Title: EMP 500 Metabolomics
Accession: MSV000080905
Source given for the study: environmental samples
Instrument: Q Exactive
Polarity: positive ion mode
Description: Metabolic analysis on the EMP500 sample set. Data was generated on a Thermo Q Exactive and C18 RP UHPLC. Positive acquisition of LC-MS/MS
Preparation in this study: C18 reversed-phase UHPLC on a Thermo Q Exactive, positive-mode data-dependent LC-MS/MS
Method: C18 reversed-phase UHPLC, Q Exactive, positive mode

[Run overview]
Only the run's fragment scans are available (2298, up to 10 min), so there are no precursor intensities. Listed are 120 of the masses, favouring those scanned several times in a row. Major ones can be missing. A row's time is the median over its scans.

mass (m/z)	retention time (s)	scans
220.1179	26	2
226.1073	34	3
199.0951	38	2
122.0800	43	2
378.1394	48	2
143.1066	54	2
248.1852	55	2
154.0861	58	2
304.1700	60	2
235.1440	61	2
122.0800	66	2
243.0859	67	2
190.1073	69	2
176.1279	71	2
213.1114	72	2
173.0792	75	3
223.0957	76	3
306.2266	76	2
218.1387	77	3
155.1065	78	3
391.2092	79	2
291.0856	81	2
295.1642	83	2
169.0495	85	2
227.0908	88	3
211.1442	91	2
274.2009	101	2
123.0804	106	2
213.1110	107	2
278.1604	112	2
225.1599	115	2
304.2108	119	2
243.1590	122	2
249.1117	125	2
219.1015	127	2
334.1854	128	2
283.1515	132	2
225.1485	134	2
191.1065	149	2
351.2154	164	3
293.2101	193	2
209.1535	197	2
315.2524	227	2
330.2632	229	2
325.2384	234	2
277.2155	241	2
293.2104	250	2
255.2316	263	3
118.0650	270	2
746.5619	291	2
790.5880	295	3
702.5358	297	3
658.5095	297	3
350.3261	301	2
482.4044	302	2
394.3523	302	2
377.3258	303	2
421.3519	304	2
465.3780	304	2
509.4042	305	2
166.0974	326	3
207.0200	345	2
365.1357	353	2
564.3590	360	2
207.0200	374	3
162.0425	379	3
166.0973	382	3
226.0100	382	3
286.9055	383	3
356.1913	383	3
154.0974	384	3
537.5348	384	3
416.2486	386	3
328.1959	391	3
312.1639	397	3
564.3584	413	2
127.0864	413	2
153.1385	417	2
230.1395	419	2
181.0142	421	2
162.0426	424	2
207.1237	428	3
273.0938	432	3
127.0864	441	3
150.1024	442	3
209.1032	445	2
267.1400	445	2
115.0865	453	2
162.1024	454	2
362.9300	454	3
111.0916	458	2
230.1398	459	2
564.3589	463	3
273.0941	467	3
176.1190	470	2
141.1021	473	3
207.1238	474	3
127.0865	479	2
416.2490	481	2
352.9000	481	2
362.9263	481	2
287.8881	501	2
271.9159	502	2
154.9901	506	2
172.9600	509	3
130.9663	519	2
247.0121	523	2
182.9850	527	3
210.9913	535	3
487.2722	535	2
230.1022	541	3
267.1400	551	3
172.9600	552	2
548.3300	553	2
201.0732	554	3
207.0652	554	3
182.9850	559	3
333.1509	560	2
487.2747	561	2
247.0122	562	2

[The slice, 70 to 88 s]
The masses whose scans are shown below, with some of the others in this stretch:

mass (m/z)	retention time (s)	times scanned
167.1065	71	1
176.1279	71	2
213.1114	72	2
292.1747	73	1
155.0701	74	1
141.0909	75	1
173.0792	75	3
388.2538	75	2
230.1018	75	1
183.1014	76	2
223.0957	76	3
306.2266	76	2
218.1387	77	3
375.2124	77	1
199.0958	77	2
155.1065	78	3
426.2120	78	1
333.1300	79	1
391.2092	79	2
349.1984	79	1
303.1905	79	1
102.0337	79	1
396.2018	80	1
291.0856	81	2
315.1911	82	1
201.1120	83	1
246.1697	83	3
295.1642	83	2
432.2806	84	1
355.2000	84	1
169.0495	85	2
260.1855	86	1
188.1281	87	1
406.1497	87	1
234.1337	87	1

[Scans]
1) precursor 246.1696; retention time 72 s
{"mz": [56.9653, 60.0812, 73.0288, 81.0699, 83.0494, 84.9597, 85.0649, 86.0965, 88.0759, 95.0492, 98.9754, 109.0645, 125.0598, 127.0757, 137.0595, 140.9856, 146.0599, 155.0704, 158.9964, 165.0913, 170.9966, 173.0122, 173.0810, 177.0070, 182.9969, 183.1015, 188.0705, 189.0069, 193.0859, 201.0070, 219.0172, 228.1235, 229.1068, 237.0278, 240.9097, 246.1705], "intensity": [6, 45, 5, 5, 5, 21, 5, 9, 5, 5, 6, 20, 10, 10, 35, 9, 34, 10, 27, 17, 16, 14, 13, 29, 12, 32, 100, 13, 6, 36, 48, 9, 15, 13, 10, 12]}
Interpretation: Ion formula probably C12H24NO4+. Much of the strong signal is not assigned to this ion.

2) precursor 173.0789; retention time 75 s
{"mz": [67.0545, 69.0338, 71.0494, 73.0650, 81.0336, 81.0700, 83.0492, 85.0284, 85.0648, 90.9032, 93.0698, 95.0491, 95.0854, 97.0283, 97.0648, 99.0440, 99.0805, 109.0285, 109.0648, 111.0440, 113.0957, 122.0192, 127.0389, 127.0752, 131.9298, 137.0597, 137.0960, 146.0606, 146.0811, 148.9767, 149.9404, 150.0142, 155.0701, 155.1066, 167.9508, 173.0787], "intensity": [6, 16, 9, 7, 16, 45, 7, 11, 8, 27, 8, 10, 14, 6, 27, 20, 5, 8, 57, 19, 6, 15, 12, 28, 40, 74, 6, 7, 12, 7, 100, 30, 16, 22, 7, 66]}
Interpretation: Ion formula probably C6H14NaO4+. A better scan would help confirm this.

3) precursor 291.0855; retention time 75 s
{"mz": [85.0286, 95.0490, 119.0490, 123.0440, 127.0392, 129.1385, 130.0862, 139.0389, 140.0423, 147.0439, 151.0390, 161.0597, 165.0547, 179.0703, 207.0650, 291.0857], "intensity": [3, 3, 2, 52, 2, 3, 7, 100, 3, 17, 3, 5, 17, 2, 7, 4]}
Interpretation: [M+H]+ of epicatechin (C15H14O6); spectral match. C1(O)Cc2c(O)cc(O)cc2OC1c1ccc(O)c(O)c1 Ambiguous: 3`,4,4`,5,7-Pentahydroxyflavan (Oc1cc(O)c2c(c1)OC(c1ccc(O)c(O)c1)CC2O) fits too. Compound class: Flavonoids.
Fragment ions:
  m/z 291.0857 precursor
  m/z 207.0650 C11H11O4+
  m/z 179.0703 C10H11O3+
  m/z 165.0547 C9H9O3+
  m/z 161.0597 C10H9O2+
  m/z 151.0390 C8H7O3+
  m/z 147.0439 C9H7O2+
  m/z 139.0389 C7H7O3+
  m/z 127.0392 C6H7O3+
  m/z 123.0440 C7H7O2+
  m/z 119.0490 C8H7O+
  m/z 95.0490 C6H7O+

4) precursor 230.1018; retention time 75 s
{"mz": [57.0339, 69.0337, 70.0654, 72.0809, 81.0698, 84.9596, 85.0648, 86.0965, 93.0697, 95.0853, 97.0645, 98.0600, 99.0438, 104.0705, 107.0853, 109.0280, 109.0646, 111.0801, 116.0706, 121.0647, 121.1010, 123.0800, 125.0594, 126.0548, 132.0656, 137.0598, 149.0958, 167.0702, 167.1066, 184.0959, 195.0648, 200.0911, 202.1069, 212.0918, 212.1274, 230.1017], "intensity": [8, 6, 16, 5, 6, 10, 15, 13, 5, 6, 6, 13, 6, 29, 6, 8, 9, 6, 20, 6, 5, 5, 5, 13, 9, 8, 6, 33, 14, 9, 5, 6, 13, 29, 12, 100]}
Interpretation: The ion is C10H16NO5+. Confidence 1.00.
Fragment ions:
  m/z 230.1017 precursor
  m/z 212.0918 C10H14NO4+
  m/z 202.1069 C9H16NO4+
  m/z 200.0911 C9H14NO4+
  m/z 195.0648 C10H11O4+
  m/z 184.0959 C9H14NO3+
  m/z 167.0702 C9H11O3+
  m/z 137.0598 C8H9O2+
  m/z 132.0656 C5H10NO3+
  m/z 126.0548 C6H8NO2+
  m/z 125.0594 C7H9O2+
  m/z 123.0800 C8H11O+
  m/z 121.1010 C9H13+
  m/z 121.0647 C8H9O+
  m/z 116.0706 C5H10NO2+
  m/z 111.0801 C7H11O+
  m/z 109.0646 C7H9O+
  m/z 109.0280 C6H5O2+
  m/z 107.0853 C8H11+
  m/z 104.0705 C4H10NO2+
  m/z 99.0438 C5H7O2+
  m/z 98.0600 C5H8NO+
  m/z 97.0645 C6H9O+
  m/z 95.0853 C7H11+
  m/z 93.0697 C7H9+
  m/z 86.0965 C5H12N+
  m/z 85.0648 C5H9O+
  m/z 81.0698 C6H9+
  m/z 72.0809 C4H10N+
  m/z 70.0654 C4H8N+
  m/z 69.0337 C4H5O+
  m/z 57.0339 C3H5O+

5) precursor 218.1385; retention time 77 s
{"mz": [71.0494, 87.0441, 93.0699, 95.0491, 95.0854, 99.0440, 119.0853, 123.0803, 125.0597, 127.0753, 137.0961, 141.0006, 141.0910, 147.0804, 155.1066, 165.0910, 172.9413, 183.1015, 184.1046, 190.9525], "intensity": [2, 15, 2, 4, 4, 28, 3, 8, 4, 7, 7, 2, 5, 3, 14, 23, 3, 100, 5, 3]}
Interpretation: The ion is C10H20NO4+. Confidence 1.00.
Fragment ions:
  m/z 183.1015 C10H15O3+
  m/z 165.0910 C10H13O2+
  m/z 155.1066 C9H15O2+
  m/z 141.0910 C8H13O2+
  m/z 137.0961 C9H13O+
  m/z 127.0753 C7H11O2+
  m/z 125.0597 C7H9O2+
  m/z 123.0803 C8H11O+
  m/z 99.0440 C5H7O2+
  m/z 95.0491 C6H7O+
  m/z 87.0441 C4H7O2+

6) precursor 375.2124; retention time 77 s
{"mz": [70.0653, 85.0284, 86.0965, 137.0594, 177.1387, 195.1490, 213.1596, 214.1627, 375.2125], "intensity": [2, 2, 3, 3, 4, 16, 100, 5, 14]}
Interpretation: Ion formula probably C17H31N2O7+. Confidence 0.68.
Candidates for C17H30N2O7 [M+H]+, with the chance of each:
  CC(=O)N1C(C)(C)CC(=NOC2OC(CO)C(O)C(O)C2O)CC1(C)C (0.20)
  something else (0.80)
Fragment ions:
  m/z 375.2125 precursor
  m/z 213.1596 C11H21N2O2+
  m/z 195.1490 C11H19N2O+
  m/z 177.1387 C11H17N2+

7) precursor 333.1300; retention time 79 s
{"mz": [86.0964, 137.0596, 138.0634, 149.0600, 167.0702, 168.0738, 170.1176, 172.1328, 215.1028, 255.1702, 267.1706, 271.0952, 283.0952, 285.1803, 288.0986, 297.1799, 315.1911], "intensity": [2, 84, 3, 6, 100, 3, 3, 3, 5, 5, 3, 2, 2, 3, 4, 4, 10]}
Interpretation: Ion formula probably C16H22NaO6+. Another ion of the same compound would help confirm this. Confidence 0.60.
Fragment ions:
  m/z 167.0702 C9H11O3+
  m/z 149.0600 C9H9O2+
  m/z 137.0596 C8H9O2+

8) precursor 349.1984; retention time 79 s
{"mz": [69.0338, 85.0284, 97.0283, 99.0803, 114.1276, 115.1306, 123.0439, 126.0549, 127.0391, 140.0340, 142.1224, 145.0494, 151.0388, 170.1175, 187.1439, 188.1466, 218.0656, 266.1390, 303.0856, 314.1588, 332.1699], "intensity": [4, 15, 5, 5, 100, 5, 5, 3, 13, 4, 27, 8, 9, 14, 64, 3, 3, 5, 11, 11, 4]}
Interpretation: Tentative formulas, best first: C15H29N2O7+, score 0.41. By mass alone: 127.0391 C6H7O3+, 114.1276 C7H16N+, 85.0284 C4H5O2+.

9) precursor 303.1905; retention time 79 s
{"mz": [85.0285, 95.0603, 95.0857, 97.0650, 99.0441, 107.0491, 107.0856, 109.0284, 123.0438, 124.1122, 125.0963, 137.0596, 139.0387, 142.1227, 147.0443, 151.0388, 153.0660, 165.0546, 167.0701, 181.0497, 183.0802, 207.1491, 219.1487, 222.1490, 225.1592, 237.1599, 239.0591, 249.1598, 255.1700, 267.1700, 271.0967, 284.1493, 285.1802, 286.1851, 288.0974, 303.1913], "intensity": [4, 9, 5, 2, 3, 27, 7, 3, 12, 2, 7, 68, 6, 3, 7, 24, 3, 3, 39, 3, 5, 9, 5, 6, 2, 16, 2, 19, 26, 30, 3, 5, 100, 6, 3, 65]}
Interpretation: Ion formula probably C14H27N2O5+. The call may need more than this one scan. Confidence 0.59.
Fragment ions:
  m/z 303.1913 precursor
  m/z 285.1802 C14H25N2O4+
  m/z 267.1700 C14H23N2O3+
  m/z 255.1700 C13H23N2O3+
  m/z 249.1598 C14H21N2O2+
  m/z 237.1599 C13H21N2O2+
  m/z 222.1490 C13H20NO2+
  m/z 219.1487 C13H19N2O+
  m/z 207.1491 C12H19N2O+
  m/z 151.0388 C8H7O3+
  m/z 147.0443 C9H7O2+
  m/z 139.0387 C7H7O3+
  m/z 137.0596 C8H9O2+
  m/z 125.0963 C8H13O+
  m/z 123.0438 C7H7O2+
  m/z 107.0856 C8H11+
  m/z 107.0491 C7H7O+
  m/z 95.0857 C7H11+
  m/z 95.0603 C5H7N2+
  m/z 85.0285 C4H5O2+

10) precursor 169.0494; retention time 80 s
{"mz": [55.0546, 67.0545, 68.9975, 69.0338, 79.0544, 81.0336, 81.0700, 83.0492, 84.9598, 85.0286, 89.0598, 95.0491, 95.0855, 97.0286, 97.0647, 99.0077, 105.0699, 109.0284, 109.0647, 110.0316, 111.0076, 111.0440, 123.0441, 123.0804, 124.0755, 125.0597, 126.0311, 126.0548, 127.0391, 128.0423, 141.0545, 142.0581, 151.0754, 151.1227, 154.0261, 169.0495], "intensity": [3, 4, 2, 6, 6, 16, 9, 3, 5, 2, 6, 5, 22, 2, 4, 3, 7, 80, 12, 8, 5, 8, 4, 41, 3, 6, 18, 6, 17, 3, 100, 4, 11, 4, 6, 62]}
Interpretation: C8H9O4+; most likely C8H8O4 as [M+H]+. No structure assigned. Confidence 0.95.
Candidates for C8H8O4 [M+H]+, with the chance of each:
  2,6-Dimethoxyquinone, COC1=CC(=O)C=C(OC)C1=O (0.18)
  2,5-Dimethoxy-1,4-benzoquinone, COC1=CC(=O)C(OC)=CC1=O (0.14)
  4,5-dimethoxycyclohexa-3,5-diene-1,2-dione, COC1=CC(=O)C(=O)C=C1OC (0.05)
  3,5-dimethoxycyclohexa-3,5-diene-1,2-dione, COC1=CC(=O)C(=O)C(OC)=C1 (0.04)
  something else (0.59)
Fragment ions:
  m/z 169.0495 precursor
  m/z 141.0545 C7H9O3+
  m/z 127.0391 C6H7O3+
  m/z 126.0311 C6H6O3+•
  m/z 125.0597 C7H9O2+
  m/z 123.0441 C7H7O2+
  m/z 111.0440 C6H7O2+
  m/z 111.0076 C5H3O3+
  m/z 109.0284 C6H5O2+
  m/z 95.0491 C6H7O+
  m/z 81.0700 C6H9+
  m/z 81.0336 C5H5O+
  m/z 79.0544 C6H7+
  m/z 69.0338 C4H5O+

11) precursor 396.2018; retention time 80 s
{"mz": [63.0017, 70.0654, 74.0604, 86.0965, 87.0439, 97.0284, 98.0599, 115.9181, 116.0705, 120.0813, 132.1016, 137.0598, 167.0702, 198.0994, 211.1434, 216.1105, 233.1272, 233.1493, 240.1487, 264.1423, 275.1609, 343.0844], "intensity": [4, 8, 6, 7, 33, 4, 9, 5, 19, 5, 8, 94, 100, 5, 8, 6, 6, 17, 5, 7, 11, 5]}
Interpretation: Ion formula probably C20H30NO7+. Confidence 0.78.
Fragment ions:
  m/z 167.0702 C9H11O3+
  m/z 137.0598 C8H9O2+
  m/z 97.0284 C5H5O2+
  m/z 87.0439 C4H7O2+

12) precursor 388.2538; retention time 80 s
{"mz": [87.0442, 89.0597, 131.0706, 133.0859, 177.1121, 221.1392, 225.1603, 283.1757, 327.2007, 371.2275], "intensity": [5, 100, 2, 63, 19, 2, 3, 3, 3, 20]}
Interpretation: C16H34O9, seen as [M+NH4]+; assigned to Octaethylene glycol, OCCOCCOCCOCCOCCOCCOCCOCCO. Confidence 0.91. Class: Organooxygen compounds.
Candidates for C16H34O9 [M+NH4]+, with the chance of each:
  Octaethylene glycol, OCCOCCOCCOCCOCCOCCOCCOCCO (0.91)
  something else (0.09)
Fragment ions:
  m/z 371.2275 C16H35O9+
  m/z 177.1121 C8H17O4+ (*CCOCCOCCOCCO)
  m/z 133.0859 C6H13O3+ (*CCOCCOCCO)
  m/z 89.0597 C4H9O2+ (*CCOCCO)
  m/z 87.0442 C4H7O2+

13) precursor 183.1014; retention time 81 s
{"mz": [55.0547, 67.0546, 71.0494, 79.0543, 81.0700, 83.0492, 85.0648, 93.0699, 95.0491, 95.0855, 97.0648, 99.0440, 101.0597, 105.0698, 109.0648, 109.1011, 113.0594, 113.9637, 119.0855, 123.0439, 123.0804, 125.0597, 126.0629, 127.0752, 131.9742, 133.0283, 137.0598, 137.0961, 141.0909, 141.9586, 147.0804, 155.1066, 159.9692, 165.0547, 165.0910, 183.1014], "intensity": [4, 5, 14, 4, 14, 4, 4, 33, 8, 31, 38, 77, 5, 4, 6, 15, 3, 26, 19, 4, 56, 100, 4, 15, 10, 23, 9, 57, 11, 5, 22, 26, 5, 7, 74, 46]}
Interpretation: The ion is C10H15O3+. Confidence 1.00.
Fragment ions:
  m/z 183.1014 precursor
  m/z 165.0910 C10H13O2+
  m/z 155.1066 C9H15O2+
  m/z 147.0804 C10H11O+
  m/z 141.0909 C8H13O2+
  m/z 137.0961 C9H13O+
  m/z 137.0598 C8H9O2+
  m/z 127.0752 C7H11O2+
  m/z 125.0597 C7H9O2+
  m/z 123.0804 C8H11O+
  m/z 123.0439 C7H7O2+
  m/z 119.0855 C9H11+
  m/z 109.1011 C8H13+
  m/z 109.0648 C7H9O+
  m/z 101.0597 C5H9O2+
  m/z 99.0440 C5H7O2+
  m/z 97.0648 C6H9O+
  m/z 95.0855 C7H11+
  m/z 95.0491 C6H7O+
  m/z 93.0699 C7H9+
  m/z 85.0648 C5H9O+
  m/z 81.0700 C6H9+
  m/z 71.0494 C4H7O+
  m/z 67.0546 C5H7+
  m/z 55.0547 C4H7+

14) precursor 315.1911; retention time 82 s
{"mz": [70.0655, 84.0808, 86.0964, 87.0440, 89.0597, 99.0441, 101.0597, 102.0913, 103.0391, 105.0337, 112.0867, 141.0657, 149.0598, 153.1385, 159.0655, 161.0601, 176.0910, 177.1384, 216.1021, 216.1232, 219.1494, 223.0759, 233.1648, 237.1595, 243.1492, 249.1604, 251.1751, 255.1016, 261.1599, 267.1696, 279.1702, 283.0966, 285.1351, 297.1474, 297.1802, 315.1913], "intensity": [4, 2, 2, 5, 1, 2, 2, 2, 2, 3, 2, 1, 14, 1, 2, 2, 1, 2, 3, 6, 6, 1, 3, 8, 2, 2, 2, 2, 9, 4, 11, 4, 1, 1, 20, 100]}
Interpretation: The ion is C15H27N2O5+. Confidence 0.96.
Fragment ions:
  m/z 315.1913 precursor
  m/z 297.1802 C15H25N2O4+
  m/z 279.1702 C15H23N2O3+
  m/z 267.1696 C14H23N2O3+
  m/z 261.1599 C15H21N2O2+
  m/z 251.1751 C14H23N2O2+
  m/z 249.1604 C14H21N2O2+
  m/z 243.1492 C15H19N2O+
  m/z 237.1595 C13H21N2O2+
  m/z 233.1648 C14H21N2O+
  m/z 219.1494 C13H19N2O+
  m/z 216.1232 C10H18NO4+
  m/z 216.1021 C13H14NO2+
  m/z 177.1384 C11H17N2+
  m/z 176.0910 C7H14NO4+
  m/z 161.0601 C10H9O2+
  m/z 159.0655 C7H11O4+
  m/z 153.1385 C9H17N2+
  m/z 149.0598 C9H9O2+
  m/z 105.0337 C7H5O+
  m/z 103.0391 C4H7O3+
  m/z 102.0913 C5H12NO+
  m/z 101.0597 C5H9O2+
  m/z 99.0441 C5H7O2+
  m/z 89.0597 C4H9O2+
  m/z 87.0440 C4H7O2+
  m/z 86.0964 C5H12N+
  m/z 84.0808 C5H10N+
  m/z 70.0655 C4H8N+

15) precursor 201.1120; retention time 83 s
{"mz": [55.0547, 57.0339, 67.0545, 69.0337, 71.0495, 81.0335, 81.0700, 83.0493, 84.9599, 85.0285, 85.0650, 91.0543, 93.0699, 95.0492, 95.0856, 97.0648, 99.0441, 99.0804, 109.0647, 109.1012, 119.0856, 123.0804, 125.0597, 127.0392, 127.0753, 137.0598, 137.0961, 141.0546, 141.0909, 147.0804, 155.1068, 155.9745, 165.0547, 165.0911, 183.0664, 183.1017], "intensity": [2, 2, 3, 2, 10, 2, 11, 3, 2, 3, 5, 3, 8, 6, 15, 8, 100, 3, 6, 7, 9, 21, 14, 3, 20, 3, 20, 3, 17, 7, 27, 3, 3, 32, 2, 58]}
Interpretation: C10H17O4+; most likely C10H16O4 as [M+H]+. No structure assigned. Confidence 0.91.
Candidates for C10H16O4 [M+H]+, with the chance of each:
  6,9-dioxo-decanoic acid, CC(=O)CCC(=O)CCCCC(=O)O (0.31)
  something else (0.69)
Fragment ions:
  m/z 183.1017 C10H15O3+
  m/z 165.0911 C10H13O2+
  m/z 155.1068 C9H15O2+
  m/z 147.0804 C10H11O+
  m/z 141.0909 C8H13O2+
  m/z 137.0961 C9H13O+
  m/z 127.0753 C7H11O2+
  m/z 125.0597 C7H9O2+
  m/z 123.0804 C8H11O+
  m/z 119.0856 C9H11+
  m/z 109.1012 C8H13+
  m/z 109.0647 C7H9O+
  m/z 99.0441 C5H7O2+
  m/z 97.0648 C6H9O+
  m/z 95.0856 C7H11+
  m/z 95.0492 C6H7O+
  m/z 93.0699 C7H9+
  m/z 85.0650 C5H9O+
  m/z 81.0700 C6H9+
  m/z 71.0495 C4H7O+

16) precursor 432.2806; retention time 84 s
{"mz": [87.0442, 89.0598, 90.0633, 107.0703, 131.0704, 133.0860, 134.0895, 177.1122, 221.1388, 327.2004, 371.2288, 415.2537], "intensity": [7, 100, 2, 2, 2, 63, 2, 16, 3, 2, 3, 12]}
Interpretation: Likely Nonaethylene glycol, OCCOCCOCCOCCOCCOCCOCCOCCOCCO (C18H38O10, [M+NH4]+). Confidence 0.88. Class: Organooxygen compounds.
Candidates for C18H38O10 [M+NH4]+, with the chance of each:
  Nonaethylene glycol, OCCOCCOCCOCCOCCOCCOCCOCCOCCO (0.88)
  something else (0.12)
Fragment ions:
  m/z 415.2537 C18H39O10+
  m/z 177.1122 C8H17O4+ (*CCOCCOCCOCCO)
  m/z 133.0860 C6H13O3+ (*CCOCCOCCO)
  m/z 89.0598 C4H9O2+ (*CCOCCO)
  m/z 87.0442 C4H7O2+

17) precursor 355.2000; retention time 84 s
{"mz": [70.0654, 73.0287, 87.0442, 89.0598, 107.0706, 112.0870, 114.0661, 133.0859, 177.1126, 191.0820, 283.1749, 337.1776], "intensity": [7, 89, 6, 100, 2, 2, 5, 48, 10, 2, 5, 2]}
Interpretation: By mass alone: 133.0859 C6H13O3+, 114.0661 C4H8N3O+, 89.0598 C4H9O2+, 87.0442 C4H7O2+, 73.0287 C3H5O2+, 70.0654 C4H8N+.

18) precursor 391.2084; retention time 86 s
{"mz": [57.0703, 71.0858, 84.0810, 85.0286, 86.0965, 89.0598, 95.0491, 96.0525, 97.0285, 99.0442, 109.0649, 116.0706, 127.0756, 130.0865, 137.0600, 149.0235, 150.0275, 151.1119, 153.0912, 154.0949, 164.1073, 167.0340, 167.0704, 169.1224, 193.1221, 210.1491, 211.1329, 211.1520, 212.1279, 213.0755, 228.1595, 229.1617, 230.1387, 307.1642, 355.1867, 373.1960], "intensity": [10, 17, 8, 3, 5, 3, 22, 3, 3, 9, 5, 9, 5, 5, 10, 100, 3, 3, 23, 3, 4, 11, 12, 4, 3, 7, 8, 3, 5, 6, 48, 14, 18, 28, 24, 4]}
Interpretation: C20H32NaO6+; most likely C20H32O6 as [M+Na]+. No structure assigned. Confidence 0.75.
Fragment ions:
  m/z 213.0755 C10H13O5+
  m/z 211.1329 C12H19O3+
  m/z 167.0704 C9H11O3+
  m/z 167.0340 C8H7O4+
  m/z 153.0912 C9H13O2+
  m/z 149.0235 C8H5O3+
  m/z 137.0600 C8H9O2+
  m/z 127.0756 C7H11O2+
  m/z 109.0649 C7H9O+
  m/z 99.0442 C5H7O2+
  m/z 95.0491 C6H7O+
  m/z 71.0858 C5H11+
  m/z 57.0703 C4H9+

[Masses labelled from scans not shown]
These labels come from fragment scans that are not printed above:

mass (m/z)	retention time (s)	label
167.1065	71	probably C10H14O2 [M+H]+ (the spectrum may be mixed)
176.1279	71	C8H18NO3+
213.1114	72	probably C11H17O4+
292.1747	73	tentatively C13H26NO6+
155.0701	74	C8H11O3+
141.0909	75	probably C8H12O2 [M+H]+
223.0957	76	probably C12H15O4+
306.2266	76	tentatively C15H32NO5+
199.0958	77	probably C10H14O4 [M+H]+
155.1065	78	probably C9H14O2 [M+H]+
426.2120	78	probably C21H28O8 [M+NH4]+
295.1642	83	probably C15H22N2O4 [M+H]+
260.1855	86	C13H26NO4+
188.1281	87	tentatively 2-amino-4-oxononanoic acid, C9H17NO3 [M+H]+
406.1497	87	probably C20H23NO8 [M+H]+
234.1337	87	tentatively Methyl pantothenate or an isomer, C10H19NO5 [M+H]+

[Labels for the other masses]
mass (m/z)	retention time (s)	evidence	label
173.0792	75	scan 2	tentatively C6H14NaO4+
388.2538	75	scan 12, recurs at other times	Octaethylene glycol, C16H34O9 [M+NH4]+, usually a lab contaminant (perhaps background, or a peak's tail)
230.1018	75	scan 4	C10H16NO5+
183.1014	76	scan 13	C10H15O3+
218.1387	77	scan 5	C10H20NO4+
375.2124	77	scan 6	tentatively C17H31N2O7+
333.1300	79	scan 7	tentatively C16H22NaO6+
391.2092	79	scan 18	probably C20H32O6 [M+Na]+
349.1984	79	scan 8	unassigned
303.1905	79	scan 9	tentatively C14H27N2O5+
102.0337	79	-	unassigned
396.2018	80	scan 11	tentatively C20H30NO7+
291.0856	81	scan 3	putatively epicatechin or an isomer, C15H14O6 [M+H]+
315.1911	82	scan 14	C15H27N2O5+
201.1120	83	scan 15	probably C10H16O4 [M+H]+
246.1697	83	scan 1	tentatively C12H24NO4+ (the spectrum may be mixed)
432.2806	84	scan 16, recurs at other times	likely Nonaethylene glycol, C18H38O10 [M+NH4]+, usually a lab contaminant (perhaps background, or a peak's tail)
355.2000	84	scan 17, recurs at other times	unassigned (perhaps background, or a peak's tail)
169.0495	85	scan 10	probably C8H8O4 [M+H]+